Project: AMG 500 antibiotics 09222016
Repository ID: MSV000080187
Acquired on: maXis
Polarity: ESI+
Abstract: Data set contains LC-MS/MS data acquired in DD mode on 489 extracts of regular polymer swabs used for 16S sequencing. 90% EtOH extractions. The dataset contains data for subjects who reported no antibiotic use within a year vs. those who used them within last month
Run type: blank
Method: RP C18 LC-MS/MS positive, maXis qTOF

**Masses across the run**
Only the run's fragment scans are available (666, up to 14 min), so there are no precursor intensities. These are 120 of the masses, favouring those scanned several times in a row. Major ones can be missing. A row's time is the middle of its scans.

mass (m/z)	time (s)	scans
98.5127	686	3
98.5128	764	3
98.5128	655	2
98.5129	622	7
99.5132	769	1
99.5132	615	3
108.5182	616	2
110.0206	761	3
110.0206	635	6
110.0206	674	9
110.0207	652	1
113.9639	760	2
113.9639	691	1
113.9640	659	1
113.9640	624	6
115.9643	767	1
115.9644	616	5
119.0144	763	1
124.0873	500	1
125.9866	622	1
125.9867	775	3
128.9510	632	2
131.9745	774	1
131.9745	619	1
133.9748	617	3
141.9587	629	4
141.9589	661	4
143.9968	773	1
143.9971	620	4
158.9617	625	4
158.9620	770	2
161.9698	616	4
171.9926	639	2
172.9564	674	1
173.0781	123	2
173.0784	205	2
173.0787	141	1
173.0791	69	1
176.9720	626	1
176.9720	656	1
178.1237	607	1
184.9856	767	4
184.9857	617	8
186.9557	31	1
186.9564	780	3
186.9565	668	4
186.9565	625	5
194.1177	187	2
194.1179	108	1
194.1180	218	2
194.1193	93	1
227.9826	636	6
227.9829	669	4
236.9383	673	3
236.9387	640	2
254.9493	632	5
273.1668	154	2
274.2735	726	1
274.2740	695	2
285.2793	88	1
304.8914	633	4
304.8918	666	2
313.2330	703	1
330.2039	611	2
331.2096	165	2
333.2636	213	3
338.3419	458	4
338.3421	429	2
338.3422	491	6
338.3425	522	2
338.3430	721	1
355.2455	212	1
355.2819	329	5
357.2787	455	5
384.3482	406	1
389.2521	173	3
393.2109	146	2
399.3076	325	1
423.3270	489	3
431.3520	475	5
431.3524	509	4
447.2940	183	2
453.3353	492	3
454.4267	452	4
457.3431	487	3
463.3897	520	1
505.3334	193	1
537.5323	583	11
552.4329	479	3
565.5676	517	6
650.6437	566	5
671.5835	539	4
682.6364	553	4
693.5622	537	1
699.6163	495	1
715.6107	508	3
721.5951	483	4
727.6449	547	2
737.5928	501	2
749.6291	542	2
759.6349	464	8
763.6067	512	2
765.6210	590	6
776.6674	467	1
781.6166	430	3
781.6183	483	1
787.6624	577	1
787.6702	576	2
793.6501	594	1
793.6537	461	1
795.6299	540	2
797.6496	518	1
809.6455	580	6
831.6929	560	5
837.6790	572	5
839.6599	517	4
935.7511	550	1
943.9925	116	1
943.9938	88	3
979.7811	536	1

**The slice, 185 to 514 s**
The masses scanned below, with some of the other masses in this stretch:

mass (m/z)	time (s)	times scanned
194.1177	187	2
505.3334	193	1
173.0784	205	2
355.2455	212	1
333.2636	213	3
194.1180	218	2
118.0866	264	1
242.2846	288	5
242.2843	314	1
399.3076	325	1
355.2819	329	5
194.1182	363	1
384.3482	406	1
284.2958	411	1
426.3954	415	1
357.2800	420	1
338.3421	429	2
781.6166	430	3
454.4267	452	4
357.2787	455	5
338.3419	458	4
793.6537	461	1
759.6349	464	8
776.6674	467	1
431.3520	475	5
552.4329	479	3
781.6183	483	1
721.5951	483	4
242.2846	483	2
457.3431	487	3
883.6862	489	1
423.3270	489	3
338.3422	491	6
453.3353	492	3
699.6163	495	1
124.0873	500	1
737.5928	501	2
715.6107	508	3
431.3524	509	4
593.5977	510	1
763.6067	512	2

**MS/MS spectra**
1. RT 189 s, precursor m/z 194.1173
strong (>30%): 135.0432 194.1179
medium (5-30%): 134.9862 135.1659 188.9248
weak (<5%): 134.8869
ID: Composition C11H16NO2+; not identified further. (p = 0.96).
Peaks: 135.0432 = C8H7O2+; 194.1179 = C11H16NO2+ precursor

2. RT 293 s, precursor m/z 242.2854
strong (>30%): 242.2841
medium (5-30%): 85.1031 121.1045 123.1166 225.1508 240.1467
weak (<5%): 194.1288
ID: Composition C16H36N+; not identified further. This scan alone may not settle the call.

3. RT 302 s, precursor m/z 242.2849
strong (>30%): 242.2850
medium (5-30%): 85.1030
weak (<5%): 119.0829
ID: Ion formula probably C16H36N+. This scan alone may not settle the call.

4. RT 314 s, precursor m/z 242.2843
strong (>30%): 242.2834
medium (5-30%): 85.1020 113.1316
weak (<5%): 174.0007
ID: Composition C16H36N+; not identified further. (p = 1.00). Likely class: Organonitrogen compounds.
Peaks: 85.1020 = C6H13+; 113.1316 = C8H17+; 242.2834 = C16H36N+ precursor

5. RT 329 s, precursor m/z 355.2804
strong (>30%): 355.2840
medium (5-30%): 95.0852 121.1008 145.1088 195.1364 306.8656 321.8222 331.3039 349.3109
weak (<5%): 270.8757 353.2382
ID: Ion formula probably C19H40NaO4+. This ion alone may not settle the call.

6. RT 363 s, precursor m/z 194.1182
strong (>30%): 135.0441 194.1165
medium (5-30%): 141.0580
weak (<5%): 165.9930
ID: Composition C11H16NO2+; not identified further. (p = 0.90).
Peaks: 135.0441 = C8H7O2+; 194.1165 = C11H16NO2+ precursor

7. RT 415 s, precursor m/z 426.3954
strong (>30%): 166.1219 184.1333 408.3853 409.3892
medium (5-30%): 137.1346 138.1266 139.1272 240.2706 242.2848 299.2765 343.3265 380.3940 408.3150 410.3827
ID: C26H52NO3+; most likely C26H51NO3 as [M+H]+. No structure assigned. (p = 0.96). Likely class: Fatty Acyls.
Structure candidates for C26H51NO3 [M+H]+, most likely first: CCCCCCCCCCCCCCCCNC(=O)CCCCCCCCC(=O)O (in silico), p=0.18; something else, p=0.82
Peaks: 138.1266 = C9H16N+; 166.1219 = C10H16NO+; 184.1333 = C10H18NO2+; 242.2848 = C16H36N+; 408.3853 = C26H50NO2+

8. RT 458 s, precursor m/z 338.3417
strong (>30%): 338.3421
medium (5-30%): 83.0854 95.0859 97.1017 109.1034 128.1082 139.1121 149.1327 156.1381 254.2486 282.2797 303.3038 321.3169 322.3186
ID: C22H44NO+; most likely C22H43NO as [M+H]+. No structure assigned. (p = 0.96). Likely class: Fatty Acyls.
Peaks: 83.0854 = C6H11+; 95.0859 = C7H11+; 97.1017 = C7H13+; 139.1121 = C9H15O+; 149.1327 = C11H17+; 156.1381 = C9H18NO+; 254.2486 = C16H32NO+; 282.2797 = C18H36NO+; 303.3038 = C22H39+; 321.3169 = C22H41O+; 338.3421 = C22H44NO+ precursor

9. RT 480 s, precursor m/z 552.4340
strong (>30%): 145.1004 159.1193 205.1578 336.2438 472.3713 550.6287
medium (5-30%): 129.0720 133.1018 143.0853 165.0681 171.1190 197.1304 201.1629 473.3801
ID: No annotation.

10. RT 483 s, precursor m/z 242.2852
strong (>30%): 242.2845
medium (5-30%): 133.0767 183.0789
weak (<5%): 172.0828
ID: Ion formula probably C16H36N+.

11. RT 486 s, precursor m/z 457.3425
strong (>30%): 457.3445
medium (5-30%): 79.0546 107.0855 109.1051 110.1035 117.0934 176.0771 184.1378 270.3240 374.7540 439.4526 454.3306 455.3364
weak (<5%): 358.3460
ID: No confident match or formula.

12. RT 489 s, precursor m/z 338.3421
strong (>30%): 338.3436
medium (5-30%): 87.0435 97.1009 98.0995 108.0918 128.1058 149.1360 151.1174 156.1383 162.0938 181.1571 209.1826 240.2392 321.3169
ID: Ion formula probably C22H44NO+.

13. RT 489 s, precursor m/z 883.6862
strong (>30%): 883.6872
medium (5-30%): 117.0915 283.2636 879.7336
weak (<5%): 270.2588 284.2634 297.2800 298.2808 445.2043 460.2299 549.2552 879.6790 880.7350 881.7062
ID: No confident match or formula.

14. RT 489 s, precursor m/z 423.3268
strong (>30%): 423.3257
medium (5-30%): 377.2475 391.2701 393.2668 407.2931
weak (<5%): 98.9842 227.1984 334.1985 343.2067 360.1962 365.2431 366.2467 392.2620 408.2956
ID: Ion formula probably C29H43O2+. This scan alone may not settle the call.

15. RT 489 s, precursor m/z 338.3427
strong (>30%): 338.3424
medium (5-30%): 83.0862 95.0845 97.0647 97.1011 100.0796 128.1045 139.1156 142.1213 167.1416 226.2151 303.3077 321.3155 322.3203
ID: Likely the lipid FA 22:1 amide (C22H43NO, [M+H]+).

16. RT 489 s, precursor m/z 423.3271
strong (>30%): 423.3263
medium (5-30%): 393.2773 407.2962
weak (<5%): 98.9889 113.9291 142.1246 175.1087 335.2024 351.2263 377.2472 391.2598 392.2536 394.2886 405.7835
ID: Ion formula probably C29H43O2+. This scan alone may not settle the call.

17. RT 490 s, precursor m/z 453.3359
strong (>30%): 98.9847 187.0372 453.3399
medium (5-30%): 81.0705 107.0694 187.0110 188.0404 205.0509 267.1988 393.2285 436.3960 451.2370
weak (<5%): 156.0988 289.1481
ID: Unassigned.

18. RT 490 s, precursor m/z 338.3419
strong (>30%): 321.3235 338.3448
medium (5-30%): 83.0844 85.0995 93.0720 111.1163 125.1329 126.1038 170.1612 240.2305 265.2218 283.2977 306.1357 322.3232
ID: Unassigned.

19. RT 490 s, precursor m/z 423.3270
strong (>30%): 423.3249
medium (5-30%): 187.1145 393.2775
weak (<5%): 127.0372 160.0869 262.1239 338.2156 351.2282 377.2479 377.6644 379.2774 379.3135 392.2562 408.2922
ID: Ion formula probably C29H43O2+. This scan alone may not settle the call.

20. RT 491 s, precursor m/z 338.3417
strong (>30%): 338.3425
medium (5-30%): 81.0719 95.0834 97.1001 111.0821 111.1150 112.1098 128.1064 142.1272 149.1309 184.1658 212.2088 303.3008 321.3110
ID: Composition C22H44NO+; not identified further.

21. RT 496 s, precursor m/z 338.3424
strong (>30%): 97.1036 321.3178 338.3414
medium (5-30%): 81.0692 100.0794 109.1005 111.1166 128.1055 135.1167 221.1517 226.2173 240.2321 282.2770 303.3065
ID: Ion formula probably C22H44NO+. This scan alone may not settle the call.

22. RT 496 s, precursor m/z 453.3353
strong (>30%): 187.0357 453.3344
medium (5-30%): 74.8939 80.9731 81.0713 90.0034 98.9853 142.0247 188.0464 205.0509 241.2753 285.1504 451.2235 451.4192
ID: Ion formula probably C30H45O3+. This scan alone may not settle the call. Some main peaks are unassigned, so the spectrum may be mixed.

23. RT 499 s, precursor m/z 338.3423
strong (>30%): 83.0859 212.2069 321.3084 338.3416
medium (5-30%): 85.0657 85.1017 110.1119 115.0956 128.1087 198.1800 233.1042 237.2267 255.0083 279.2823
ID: Ion formula probably C22H44NO+. Some main peaks are unassigned, so the spectrum may be mixed.

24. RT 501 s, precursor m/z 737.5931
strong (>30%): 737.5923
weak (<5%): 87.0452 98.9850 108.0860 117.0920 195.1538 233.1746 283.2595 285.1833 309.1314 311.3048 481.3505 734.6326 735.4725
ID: Unknown.

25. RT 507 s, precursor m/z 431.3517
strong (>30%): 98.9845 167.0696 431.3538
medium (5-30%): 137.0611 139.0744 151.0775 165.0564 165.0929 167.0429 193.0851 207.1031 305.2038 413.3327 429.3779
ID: Ion formula probably C28H47O3+. This scan alone may not settle the call. Some main peaks are unassigned, so the spectrum may be mixed.

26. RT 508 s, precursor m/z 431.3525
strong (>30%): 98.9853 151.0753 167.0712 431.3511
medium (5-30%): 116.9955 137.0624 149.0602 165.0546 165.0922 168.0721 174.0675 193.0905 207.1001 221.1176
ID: Ion formula probably C28H47O3+.

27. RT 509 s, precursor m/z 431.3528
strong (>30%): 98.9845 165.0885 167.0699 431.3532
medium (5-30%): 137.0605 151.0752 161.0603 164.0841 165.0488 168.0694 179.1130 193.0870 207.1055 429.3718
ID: Ion formula probably C28H47O3+.

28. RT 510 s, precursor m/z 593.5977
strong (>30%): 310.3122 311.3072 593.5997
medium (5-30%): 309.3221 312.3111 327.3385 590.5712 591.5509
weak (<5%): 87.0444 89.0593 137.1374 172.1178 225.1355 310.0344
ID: Tentatively CCCCCCCCCCCCCCCCCC(=O)NCCNC(=O)CCCCCCCCCCCCCCCCC or a related isomer (C38H76N2O2, [M+H]+). (p = 0.52). Likely class: Fatty Acyls.
Structure candidates for C38H76N2O2 [M+H]+, most likely first: CCCCCCCCCCCCCCCCCC(=O)NCCNC(=O)CCCCCCCCCCCCCCCCC, p=0.41; something else, p=0.59
Peaks: 310.3122 = C20H40NO+; 311.3072 = C19H39N2O+; 327.3385 = C20H43N2O+; 593.5997 = C38H77N2O2+ precursor

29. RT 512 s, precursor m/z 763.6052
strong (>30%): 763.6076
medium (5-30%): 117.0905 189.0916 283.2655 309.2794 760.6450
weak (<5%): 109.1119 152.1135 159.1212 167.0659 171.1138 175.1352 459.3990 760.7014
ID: Not annotated.

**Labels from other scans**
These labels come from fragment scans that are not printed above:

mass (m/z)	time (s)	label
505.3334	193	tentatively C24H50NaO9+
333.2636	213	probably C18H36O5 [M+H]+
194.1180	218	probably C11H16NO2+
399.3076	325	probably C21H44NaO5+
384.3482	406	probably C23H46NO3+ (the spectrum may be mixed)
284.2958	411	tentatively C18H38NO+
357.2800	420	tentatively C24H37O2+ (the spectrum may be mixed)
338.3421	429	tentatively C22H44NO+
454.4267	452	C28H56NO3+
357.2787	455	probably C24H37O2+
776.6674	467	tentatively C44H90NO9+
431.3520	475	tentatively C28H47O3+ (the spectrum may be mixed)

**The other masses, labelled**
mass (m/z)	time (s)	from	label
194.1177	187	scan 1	C11H16NO2+
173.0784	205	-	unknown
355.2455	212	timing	probably [M+Na]+ of the molecule that gives 333.2636 (C18H36O5)
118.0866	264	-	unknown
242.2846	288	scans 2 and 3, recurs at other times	probably C16H36N+ (perhaps background, or a peak's tail)
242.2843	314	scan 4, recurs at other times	C16H36N+ (perhaps background, or a peak's tail)
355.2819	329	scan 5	tentatively C19H40NaO4+
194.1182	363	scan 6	C11H16NO2+
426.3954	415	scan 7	probably C26H51NO3 [M+H]+
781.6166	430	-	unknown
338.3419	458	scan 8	probably C22H43NO [M+H]+
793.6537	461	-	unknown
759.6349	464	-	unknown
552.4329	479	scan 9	unknown
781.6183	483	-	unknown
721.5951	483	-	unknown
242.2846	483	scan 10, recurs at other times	tentatively C16H36N+ (perhaps background, or a peak's tail)
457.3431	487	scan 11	unknown
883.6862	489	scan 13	unknown
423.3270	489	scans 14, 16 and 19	tentatively C29H43O2+
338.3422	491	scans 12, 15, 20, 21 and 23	likely FA 22:1 amide, C22H43NO [M+H]+, usually a lab contaminant
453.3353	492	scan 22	tentatively C30H45O3+ (the spectrum may be mixed)
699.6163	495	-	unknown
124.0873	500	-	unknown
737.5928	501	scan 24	unknown
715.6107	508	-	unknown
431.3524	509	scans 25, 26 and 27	tentatively C28H47O3+ (the spectrum may be mixed)
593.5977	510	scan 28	tentatively CCCCCCCCCCCCCCCCCC(=O)NCCNC(=O)CCCCCCCCCCCCCCCCC or an isomer, C38H76N2O2 [M+H]+, usually a lab contaminant
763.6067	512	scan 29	unknown

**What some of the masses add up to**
- At 213 s, 2 masses probably come from one molecule, C18H36O5: 333.2636 [M+H]+ and 355.2455 [M+Na]+.